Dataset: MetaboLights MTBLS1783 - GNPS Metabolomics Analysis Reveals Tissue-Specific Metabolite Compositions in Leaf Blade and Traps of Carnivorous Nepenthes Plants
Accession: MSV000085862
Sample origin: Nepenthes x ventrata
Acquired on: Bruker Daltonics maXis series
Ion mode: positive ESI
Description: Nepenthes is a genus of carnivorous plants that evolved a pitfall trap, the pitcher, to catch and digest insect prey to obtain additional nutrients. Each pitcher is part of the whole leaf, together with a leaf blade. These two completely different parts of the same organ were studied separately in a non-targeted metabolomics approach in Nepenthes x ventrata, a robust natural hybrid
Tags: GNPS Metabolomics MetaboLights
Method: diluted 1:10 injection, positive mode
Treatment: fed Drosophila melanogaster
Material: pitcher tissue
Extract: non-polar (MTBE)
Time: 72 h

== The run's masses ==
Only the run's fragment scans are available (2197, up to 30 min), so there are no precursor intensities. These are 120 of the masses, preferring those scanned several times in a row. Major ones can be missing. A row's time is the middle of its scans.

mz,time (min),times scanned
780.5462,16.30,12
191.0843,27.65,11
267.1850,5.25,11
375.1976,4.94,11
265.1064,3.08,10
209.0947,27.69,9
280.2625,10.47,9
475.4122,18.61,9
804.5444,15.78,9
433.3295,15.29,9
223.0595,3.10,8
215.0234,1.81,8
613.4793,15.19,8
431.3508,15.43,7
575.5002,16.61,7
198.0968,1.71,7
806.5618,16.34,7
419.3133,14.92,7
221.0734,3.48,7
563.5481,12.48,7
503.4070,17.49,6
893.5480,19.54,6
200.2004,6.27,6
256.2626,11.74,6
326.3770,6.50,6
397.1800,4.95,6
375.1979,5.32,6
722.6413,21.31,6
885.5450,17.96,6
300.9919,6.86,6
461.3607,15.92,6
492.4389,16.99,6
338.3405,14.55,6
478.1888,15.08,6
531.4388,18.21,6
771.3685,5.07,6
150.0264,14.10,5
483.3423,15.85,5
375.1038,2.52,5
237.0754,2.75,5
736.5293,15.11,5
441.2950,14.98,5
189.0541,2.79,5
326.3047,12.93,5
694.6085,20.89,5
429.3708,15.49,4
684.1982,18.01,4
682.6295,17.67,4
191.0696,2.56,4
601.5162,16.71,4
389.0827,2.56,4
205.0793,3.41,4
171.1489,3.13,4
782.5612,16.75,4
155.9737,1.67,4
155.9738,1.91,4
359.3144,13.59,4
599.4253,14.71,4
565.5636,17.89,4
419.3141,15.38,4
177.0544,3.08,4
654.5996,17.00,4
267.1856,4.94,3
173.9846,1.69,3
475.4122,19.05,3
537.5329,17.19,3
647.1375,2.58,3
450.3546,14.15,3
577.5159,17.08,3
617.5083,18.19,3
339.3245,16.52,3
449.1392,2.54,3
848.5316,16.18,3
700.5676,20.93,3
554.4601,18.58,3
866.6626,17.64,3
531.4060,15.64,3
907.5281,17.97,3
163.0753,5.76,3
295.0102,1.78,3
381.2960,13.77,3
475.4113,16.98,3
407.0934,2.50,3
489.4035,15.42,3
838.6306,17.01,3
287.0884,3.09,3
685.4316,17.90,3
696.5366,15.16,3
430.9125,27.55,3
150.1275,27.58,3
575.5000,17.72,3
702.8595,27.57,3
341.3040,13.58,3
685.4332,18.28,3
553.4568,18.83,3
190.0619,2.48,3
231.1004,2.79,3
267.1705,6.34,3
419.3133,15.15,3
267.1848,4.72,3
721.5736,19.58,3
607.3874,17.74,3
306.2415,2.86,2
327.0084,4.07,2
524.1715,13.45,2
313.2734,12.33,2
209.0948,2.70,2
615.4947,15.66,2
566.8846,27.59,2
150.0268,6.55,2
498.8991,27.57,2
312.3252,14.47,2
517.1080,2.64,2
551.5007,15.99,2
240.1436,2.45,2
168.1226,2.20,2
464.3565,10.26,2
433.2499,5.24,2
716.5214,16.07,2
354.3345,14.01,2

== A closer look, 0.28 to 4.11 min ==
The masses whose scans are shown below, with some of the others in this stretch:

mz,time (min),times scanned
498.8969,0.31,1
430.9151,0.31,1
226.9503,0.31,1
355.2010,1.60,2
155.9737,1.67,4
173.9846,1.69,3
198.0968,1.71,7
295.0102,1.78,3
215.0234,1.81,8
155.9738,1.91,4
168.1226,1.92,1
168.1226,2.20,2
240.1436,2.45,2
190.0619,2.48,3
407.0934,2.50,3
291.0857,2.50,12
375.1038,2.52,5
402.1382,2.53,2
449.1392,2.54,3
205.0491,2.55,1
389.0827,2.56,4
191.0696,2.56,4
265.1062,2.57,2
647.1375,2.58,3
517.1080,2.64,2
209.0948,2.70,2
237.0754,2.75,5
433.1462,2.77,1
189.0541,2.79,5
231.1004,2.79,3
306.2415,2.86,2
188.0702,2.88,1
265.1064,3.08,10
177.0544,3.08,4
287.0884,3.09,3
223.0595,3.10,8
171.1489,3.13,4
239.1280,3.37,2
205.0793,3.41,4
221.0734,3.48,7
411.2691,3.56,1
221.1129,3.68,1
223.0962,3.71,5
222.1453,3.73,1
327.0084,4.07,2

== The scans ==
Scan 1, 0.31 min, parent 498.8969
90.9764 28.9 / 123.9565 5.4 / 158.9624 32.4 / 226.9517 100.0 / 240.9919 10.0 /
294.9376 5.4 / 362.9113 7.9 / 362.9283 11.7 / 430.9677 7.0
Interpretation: Likely salt cluster ion. Confidence 0.80.

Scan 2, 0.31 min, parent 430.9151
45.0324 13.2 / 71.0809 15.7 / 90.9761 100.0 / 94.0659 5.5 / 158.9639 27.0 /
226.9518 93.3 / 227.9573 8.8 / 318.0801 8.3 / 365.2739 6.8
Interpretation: Likely salt cluster ion. Confidence 0.80.

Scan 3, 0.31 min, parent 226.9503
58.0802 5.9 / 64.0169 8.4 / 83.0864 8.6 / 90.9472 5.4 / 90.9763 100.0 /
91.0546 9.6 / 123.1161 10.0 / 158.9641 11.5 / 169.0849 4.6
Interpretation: Likely salt cluster ion. Confidence 0.97.

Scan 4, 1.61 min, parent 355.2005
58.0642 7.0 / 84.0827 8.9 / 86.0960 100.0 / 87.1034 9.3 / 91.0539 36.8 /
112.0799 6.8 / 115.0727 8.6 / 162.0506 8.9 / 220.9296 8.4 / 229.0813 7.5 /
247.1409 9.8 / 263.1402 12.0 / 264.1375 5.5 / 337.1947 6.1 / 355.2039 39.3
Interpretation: Composition C21H27N2O3+; not identified further. A better scan would help confirm this. Confidence 0.93.
Peak assignments: 58.0642 C3H8N+; 86.0960 C5H12N+; 91.0539 C7H7+; 264.1375 C18H18NO+ loss of C3H9NO2; 355.2039 precursor

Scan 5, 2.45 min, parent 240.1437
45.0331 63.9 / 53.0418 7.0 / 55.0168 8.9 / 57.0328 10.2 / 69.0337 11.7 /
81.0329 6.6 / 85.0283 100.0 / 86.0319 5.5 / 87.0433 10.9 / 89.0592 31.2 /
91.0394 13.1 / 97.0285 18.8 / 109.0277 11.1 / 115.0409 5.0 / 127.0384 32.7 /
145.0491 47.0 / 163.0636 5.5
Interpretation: Ion C9H22NO6+, likely [M+NH4]+ of C9H18O6; structure open. Confidence 0.97. Class: Organooxygen compounds.
Possible structures for C9H18O6 [M+NH4]+ (probability): 33% 2-(hydroxymethyl)-6-propan-2-yloxyoxane-3,4,5-triol, CC(C)OC1OC(CO)C(O)C(O)C1O; 22% 2-(hydroxymethyl)-6-propoxyoxane-3,4,5-triol, CCCOC1OC(CO)C(O)C(O)C1O; 45% not listed
Peak assignments: 45.0331 C2H5O+; 55.0168 C3H3O+; 57.0328 C3H5O+; 69.0337 C4H5O+; 81.0329 C5H5O+; 85.0283 C4H5O2+; 87.0433 C4H7O2+; 89.0592 C4H9O2+; 91.0394 C3H7O3+; 97.0285 C5H5O2+; 109.0277 C6H5O2+; 127.0384 C6H7O3+; 145.0491 C6H9O4+

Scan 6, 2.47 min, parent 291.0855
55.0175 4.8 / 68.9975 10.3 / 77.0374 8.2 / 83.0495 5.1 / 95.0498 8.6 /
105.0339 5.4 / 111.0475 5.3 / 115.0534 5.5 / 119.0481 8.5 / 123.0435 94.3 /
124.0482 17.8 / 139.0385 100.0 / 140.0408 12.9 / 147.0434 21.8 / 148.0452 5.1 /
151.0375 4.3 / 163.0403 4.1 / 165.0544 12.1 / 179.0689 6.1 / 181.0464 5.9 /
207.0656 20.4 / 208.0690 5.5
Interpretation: C15H14O6, [M+H]+: epicatechin or an isomer (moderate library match). Oc1cc(O)c2c(c1)OC(c1ccc(O)c(O)c1)C(O)C2 Ambiguous: 3`,4,4`,5,7-Pentahydroxyflavan (Oc1cc(O)c2c(c1)OC(c1ccc(O)c(O)c1)CC2O) fits too. (Phenylpropanoids and polyketides / Flavonoids).
Peak assignments: 77.0374 C6H5+; 83.0495 C5H7O+; 95.0498 C6H7O+; 115.0534 C9H7+; 119.0481 C8H7O+; 123.0435 C7H7O2+; 139.0385 C7H7O3+; 147.0434 C9H7O2+; 165.0544 C9H9O3+; 179.0689 C10H11O3+; 207.0656 C11H11O4+ loss of C4H4O2

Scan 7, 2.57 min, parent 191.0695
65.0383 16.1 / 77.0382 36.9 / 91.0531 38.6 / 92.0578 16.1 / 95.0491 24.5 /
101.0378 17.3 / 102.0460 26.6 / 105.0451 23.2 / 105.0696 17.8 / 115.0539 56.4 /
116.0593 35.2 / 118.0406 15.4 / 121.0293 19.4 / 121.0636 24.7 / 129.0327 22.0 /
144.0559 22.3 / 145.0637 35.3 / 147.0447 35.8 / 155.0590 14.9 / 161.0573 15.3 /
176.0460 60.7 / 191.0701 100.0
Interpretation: Composition C11H11O3+; not identified further. Confidence 1.00.
Peak assignments: 65.0383 C5H5+; 77.0382 C6H5+; 91.0531 C7H7+; 95.0491 C6H7O+ loss of C5H4O2; 101.0378 C8H5+ loss of C3H6O3; 102.0460 C8H6+•; 105.0696 C8H9+ loss of C3H2O3; 115.0539 C9H7+ loss of C2H4O3; 118.0406 C8H6O+•; 121.0636 C8H9O+ loss of C3H2O2; 129.0327 C9H5O+ loss of C2H6O2; 144.0559 C10H8O+•; 145.0637 C10H9O+ loss of CH2O2; 176.0460 C10H8O3+•; 191.0701 precursor

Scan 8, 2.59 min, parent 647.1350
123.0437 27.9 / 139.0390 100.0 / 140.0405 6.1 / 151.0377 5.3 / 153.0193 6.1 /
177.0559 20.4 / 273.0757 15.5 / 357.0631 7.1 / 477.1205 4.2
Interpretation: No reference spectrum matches. Formula: undetermined. By mass alone: 139.0390 C7H7O3+, 123.0437 C7H7O2+.

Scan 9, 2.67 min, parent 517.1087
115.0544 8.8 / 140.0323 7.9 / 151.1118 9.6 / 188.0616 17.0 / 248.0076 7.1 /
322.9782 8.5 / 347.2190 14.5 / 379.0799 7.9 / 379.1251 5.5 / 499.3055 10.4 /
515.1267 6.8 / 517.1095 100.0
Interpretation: Ion formula probably C26H22NaO10+. Another ion of the same compound would help confirm this. Confidence 0.74.
Peak assignments: 115.0544 C9H7+; 151.1118 C10H15O+; 188.0616 C15H8+•; 379.0799 C21H15O7+; 517.1095 precursor

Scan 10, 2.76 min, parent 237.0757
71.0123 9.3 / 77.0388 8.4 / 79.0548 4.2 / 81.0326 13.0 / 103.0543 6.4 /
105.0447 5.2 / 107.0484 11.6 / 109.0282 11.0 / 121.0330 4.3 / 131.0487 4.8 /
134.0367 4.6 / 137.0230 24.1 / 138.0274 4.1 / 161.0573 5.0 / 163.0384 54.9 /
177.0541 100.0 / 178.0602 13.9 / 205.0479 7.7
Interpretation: Ion C12H13O5+, likely [M+H]+ of C12H12O5; structure open. Confidence 0.95.
Peak assignments: 71.0123 C3H3O2+; 77.0388 C6H5+; 79.0548 C6H7+; 81.0326 C5H5O+; 103.0543 C8H7+; 107.0484 C7H7O+; 109.0282 C6H5O2+; 131.0487 C9H7O+; 137.0230 C7H5O3+; 163.0384 C9H7O3+ loss of C3H6O2; 177.0541 C10H9O3+ loss of C2H4O2; 205.0479 C11H9O4+ loss of CH4O

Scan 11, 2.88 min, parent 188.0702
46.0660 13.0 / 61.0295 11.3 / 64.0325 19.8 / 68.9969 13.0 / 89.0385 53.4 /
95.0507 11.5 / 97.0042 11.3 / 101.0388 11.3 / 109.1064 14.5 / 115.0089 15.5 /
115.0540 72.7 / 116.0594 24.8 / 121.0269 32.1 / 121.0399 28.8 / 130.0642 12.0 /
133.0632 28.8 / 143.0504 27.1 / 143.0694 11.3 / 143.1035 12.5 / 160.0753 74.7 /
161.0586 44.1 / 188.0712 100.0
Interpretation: Composition C11H10NO2+; not identified further.

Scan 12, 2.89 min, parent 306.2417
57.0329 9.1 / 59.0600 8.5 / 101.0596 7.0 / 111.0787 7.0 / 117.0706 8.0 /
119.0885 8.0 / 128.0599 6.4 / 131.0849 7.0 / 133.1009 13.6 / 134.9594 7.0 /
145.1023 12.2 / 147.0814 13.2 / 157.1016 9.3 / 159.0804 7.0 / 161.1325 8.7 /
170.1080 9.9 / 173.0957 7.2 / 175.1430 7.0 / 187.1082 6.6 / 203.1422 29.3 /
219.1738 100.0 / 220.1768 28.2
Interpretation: Composition C19H32NO2+; not identified further. Confidence 1.00. Class: Benzene and substituted derivatives.
Peak assignments: 57.0329 C3H5O+; 101.0596 C5H9O2+; 131.0849 C10H11+; 133.1009 C10H13+; 157.1016 C12H13+; 159.0804 C11H11O+; 161.1325 C12H17+; 203.1422 C14H19O+; 219.1738 C15H23O+ loss of C4H9NO

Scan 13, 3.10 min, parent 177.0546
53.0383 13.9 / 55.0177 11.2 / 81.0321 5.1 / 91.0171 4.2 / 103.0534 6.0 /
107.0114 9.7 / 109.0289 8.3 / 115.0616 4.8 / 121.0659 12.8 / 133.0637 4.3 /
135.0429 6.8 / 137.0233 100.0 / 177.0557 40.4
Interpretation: Composition C10H9O3+; not identified further. Confidence 1.00.
Peak assignments: 53.0383 C4H5+; 55.0177 C3H3O+; 103.0534 C8H7+ loss of C2H2O3; 109.0289 C6H5O2+ loss of C4H4O; 133.0637 C9H9O+ loss of CO2; 135.0429 C8H7O2+ loss of C2H2O; 137.0233 C7H5O3+ loss of C3H4; 177.0557 precursor

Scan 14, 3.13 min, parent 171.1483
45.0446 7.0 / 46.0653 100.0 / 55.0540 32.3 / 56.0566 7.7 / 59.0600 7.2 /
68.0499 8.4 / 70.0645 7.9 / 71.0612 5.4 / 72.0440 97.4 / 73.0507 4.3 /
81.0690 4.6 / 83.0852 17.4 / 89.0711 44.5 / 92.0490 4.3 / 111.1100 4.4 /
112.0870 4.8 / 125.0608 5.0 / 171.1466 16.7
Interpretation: [M+H]+ of C9H18N2O: 3-Cyclohexyl-1,1-dimethylurea, CN(C)C(=O)NC1CCCCC1, or an isomer much like it. Confidence 0.94. Class: Organic carbonic acids and derivatives.
Possible structures for C9H18N2O [M+H]+ (probability): 45% 3-Cyclohexyl-1,1-dimethylurea, CN(C)C(=O)NC1CCCCC1; 55% not listed
Peak assignments: 46.0653 C2H8N+; 55.0540 C4H7+; 59.0600 C2H7N2+; 68.0499 C4H6N+; 70.0645 C4H8N+; 72.0440 C3H6NO+ loss of C6H13N; 81.0690 C6H9+ loss of C3H10N2O; 83.0852 C6H11+ loss of C3H8N2O; 89.0711 C3H9N2O+ loss of C6H10; 92.0490 C6H6N+

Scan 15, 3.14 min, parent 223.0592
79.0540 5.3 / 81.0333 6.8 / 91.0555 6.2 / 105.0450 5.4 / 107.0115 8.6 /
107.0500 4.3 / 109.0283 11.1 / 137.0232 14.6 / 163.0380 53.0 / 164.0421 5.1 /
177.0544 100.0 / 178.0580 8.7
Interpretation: Ion C11H11O5+, likely [M+H]+ of C11H10O5; structure open. Confidence 0.96.
Peak assignments: 79.0540 C6H7+; 81.0333 C5H5O+; 109.0283 C6H5O2+; 137.0232 C7H5O3+ loss of C4H6O2; 163.0380 C9H7O3+ loss of C2H4O2; 177.0544 C10H9O3+ loss of CH2O2

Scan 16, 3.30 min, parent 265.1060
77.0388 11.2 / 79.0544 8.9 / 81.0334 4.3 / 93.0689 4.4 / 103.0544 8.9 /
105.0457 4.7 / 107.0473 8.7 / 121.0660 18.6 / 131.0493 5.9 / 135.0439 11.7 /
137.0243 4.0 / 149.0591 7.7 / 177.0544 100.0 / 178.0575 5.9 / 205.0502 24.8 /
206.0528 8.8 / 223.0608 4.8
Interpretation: Ion C14H17O5+, likely [M+H]+ of C14H16O5; structure open. Confidence 0.89.
Peak assignments: 77.0388 C6H5+; 79.0544 C6H7+; 81.0334 C5H5O+; 93.0689 C7H9+; 103.0544 C8H7+; 131.0493 C9H7O+; 135.0439 C8H7O2+; 149.0591 C9H9O2+; 177.0544 C10H9O3+ loss of C4H8O2

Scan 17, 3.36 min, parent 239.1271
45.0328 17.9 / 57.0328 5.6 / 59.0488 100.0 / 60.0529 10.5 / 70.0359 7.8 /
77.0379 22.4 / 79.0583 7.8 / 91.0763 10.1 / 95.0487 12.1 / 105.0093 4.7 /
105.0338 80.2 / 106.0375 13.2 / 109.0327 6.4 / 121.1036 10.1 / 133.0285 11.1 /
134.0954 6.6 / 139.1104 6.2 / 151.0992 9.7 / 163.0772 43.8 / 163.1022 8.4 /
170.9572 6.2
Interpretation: Ion formula probably C13H19O4+. A better scan would help confirm this. Confidence 0.78.
Possible structures for C13H18O4 [M+H]+ (probability): 8% 1-(2-hydroxypropoxy)propan-2-yl benzoate, CC(O)COCC(C)OC(=O)c1ccccc1; 3% 2-(2-hydroxypropoxy)propyl benzoate, CC(O)COC(C)COC(=O)c1ccccc1; 89% not listed
Peak assignments: 45.0328 C2H5O+; 57.0328 C3H5O+; 59.0488 C3H7O+; 77.0379 C6H5+; 95.0487 C6H7O+; 105.0338 C7H5O+; 139.1104 C9H15O+

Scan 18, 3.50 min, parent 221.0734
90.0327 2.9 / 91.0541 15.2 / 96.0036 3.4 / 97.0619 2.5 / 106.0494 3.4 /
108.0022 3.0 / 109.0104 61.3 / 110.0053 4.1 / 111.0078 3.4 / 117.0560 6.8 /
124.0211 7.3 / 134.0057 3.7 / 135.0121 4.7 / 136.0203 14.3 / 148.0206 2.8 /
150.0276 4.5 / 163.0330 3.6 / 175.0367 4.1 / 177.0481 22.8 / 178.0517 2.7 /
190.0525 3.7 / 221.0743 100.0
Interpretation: [M+H]+ of C11H12N2OS; probably 2-(4-Morpholinyl)benzothiazole, c1ccc2sc(N3CCOCC3)nc2c1 or a near isomer. Confidence 0.75. Class: Benzothiazoles.
Possible structures for C11H12N2OS [M+H]+ (probability): 43% 2-(4-Morpholinyl)benzothiazole, c1ccc2sc(N3CCOCC3)nc2c1; 6% 4-(1,2-benzothiazol-3-yl)morpholine, c1ccc2c(N3CCOCC3)nsc2c1; 51% not listed
Peak assignments: 90.0327 C6H4N+; 91.0541 C7H7+; 109.0104 C6H5S+; 110.0053 C5H4NS+; 117.0560 C8H7N+•; 124.0211 C6H6NS+ loss of C5H7NO; 134.0057 C7H4NS+ loss of C4H9NO; 136.0203 C7H6NS+ loss of C4H7NO; 148.0206 C8H6NS+ loss of C3H7NO; 177.0481 C9H9N2S+ loss of C2H4O; 221.0743 precursor

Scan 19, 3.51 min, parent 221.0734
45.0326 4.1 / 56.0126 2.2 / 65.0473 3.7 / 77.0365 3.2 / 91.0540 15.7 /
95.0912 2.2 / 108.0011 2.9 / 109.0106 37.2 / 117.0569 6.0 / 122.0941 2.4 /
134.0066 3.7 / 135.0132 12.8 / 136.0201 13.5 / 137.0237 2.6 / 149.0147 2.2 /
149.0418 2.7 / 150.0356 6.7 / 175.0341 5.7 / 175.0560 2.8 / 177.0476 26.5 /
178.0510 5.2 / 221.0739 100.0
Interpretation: Tentatively 2-(4-Morpholinyl)benzothiazole, c1ccc2sc(N3CCOCC3)nc2c1 (C11H12N2OS, [M+H]+). Confidence 0.60. Class: Benzothiazoles.
Possible structures for C11H12N2OS [M+H]+ (probability): 60% 2-(4-Morpholinyl)benzothiazole, c1ccc2sc(N3CCOCC3)nc2c1; 5% 4-(1,2-benzothiazol-3-yl)morpholine, c1ccc2c(N3CCOCC3)nsc2c1; 35% not listed
Peak assignments: 45.0326 C2H5O+; 56.0126 C2H2NO+; 91.0540 C7H7+; 109.0106 C6H5S+; 117.0569 C8H7N+•; 135.0132 C7H5NS+•; 149.0418 C9H9S+ loss of C2H4N2O; 177.0476 C9H9N2S+ loss of C2H4O; 221.0739 precursor

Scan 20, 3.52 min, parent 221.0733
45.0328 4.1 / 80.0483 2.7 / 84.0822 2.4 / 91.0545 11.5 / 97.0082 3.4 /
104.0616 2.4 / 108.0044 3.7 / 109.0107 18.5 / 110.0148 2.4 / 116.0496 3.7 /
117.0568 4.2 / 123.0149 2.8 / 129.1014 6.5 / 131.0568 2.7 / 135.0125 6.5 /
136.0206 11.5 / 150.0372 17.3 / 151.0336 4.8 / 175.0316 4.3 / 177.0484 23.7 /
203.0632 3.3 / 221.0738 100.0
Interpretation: Tentative: 2-(4-Morpholinyl)benzothiazole (C11H12N2OS, [M+H]+), c1ccc2sc(N3CCOCC3)nc2c1, or a close isomer. Belongs to Benzothiazoles.
Peak assignments: 80.0483 C5H6N+; 91.0545 C7H7+; 109.0107 C6H5S+; 116.0496 C8H6N+; 117.0568 C8H7N+•; 135.0125 C7H5NS+•; 136.0206 C7H6NS+ loss of C4H7NO; 150.0372 C8H8NS+ loss of C3H5NO; 175.0316 C9H7N2S+ loss of C2H6O; 177.0484 C9H9N2S+ loss of C2H4O; 203.0632 C11H11N2S+ loss of H2O; 221.0738 precursor

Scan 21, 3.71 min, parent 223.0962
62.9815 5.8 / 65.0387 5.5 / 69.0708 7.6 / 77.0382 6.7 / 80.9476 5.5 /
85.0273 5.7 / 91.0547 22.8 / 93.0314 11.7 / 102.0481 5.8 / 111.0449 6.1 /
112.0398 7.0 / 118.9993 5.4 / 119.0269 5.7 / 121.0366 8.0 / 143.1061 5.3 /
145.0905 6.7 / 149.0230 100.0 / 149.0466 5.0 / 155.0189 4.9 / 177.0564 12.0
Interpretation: Ion C12H15O4+, likely [M+H]+ of C12H14O4; structure open. Confidence 0.96.
Possible structures for C12H14O4 [M+H]+ (probability): 26% Diethyl phthalate, CCOC(=O)c1ccccc1C(=O)OCC; 6% Monobutyl phthalate, CCCCOC(=O)c1ccccc1C(=O)O; 68% not listed
Peak assignments: 65.0387 C5H5+; 77.0382 C6H5+; 85.0273 C4H5O2+; 91.0547 C7H7+; 149.0230 C8H5O3+ loss of C4H10O

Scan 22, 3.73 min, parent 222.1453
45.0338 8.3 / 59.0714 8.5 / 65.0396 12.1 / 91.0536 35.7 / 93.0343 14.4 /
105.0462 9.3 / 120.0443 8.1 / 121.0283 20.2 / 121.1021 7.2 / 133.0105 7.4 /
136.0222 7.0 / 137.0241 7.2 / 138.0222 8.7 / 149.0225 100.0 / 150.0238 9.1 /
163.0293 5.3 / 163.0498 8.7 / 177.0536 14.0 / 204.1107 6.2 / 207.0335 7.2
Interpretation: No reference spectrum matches. Formula: undetermined. By mass alone: 45.0338 C2H5O+.

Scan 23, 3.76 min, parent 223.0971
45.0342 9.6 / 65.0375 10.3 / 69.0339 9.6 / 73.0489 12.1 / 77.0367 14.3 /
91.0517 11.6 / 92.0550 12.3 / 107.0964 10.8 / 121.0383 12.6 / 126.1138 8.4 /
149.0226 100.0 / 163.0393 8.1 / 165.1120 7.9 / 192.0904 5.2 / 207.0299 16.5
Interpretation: Likely Diethyl phthalate, CCOC(=O)c1ccccc1C(=O)OCC (C12H14O4, [M+H]+). A better scan would help confirm this. Confidence 0.75.
Possible structures for C12H14O4 [M+H]+ (probability): 75% Diethyl phthalate, CCOC(=O)c1ccccc1C(=O)OCC; 25% not listed
Peak assignments: 45.0342 C2H5O+; 65.0375 C5H5+; 69.0339 C4H5O+; 149.0226 C8H5O3+ loss of C4H10O; 163.0393 C9H7O3+ loss of C3H8O

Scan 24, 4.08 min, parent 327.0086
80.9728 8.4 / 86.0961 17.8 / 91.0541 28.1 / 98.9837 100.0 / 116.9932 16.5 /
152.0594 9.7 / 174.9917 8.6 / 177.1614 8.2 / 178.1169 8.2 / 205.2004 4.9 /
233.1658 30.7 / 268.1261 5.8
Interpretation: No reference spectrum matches. Formula: undetermined. By mass alone: 91.0541 C7H7+, 86.0961 C5H12N+.

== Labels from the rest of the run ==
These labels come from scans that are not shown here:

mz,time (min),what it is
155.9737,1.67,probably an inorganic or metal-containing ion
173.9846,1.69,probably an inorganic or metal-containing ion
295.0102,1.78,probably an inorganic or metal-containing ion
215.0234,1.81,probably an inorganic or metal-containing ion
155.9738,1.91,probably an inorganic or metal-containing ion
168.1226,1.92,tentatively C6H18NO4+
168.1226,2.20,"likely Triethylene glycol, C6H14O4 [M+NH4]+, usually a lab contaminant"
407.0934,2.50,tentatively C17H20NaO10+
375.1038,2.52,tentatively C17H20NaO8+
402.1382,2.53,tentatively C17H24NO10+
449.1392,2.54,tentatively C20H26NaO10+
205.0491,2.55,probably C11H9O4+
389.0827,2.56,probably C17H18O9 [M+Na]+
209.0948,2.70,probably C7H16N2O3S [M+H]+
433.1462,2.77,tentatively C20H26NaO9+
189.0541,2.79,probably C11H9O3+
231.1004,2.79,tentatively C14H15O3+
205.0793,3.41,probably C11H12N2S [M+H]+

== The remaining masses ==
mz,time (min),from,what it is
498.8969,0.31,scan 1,probably a salt cluster ion
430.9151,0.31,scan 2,probably a salt cluster ion
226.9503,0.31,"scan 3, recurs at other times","probably a salt cluster ion (perhaps background, or a peak's tail)"
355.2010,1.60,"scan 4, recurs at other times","probably C21H27N2O3+ (perhaps background, or a peak's tail)"
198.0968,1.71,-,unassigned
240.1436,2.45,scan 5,probably C9H18O6 [M+NH4]+
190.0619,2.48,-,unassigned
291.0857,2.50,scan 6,"tentatively epicatechin or an isomer, C15H14O6 [M+H]+"
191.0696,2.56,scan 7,C11H11O3+
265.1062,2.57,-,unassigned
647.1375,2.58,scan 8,unassigned
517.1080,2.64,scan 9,tentatively C26H22NaO10+
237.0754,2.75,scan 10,probably C12H12O5 [M+H]+
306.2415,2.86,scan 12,C19H32NO2+
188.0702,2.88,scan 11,probably C11H10NO2+
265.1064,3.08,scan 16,probably C14H16O5 [M+H]+
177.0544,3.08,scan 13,C10H9O3+
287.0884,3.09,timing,probably [M+Na]+ of the molecule that gives 265.1064 (C14H16O5)
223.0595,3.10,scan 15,probably C11H10O5 [M+H]+
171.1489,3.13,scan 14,"3-Cyclohexyl-1,1-dimethylurea or an isomer, C9H18N2O [M+H]+"
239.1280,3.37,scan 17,tentatively C13H19O4+
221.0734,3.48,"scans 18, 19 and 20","likely 2-(4-Morpholinyl)benzothiazole or an isomer, C11H12N2OS [M+H]+, usually a lab contaminant"
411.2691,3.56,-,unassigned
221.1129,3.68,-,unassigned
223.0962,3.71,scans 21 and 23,"likely Diethyl phthalate, C12H14O4 [M+H]+, usually a lab contaminant"
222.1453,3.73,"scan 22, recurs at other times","unassigned (perhaps background, or a peak's tail)"
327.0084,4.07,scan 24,unassigned

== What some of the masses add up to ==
- At 3.08 min, 2 masses probably come from one molecule, C14H16O5: 265.1064 [M+H]+ and 287.0884 [M+Na]+.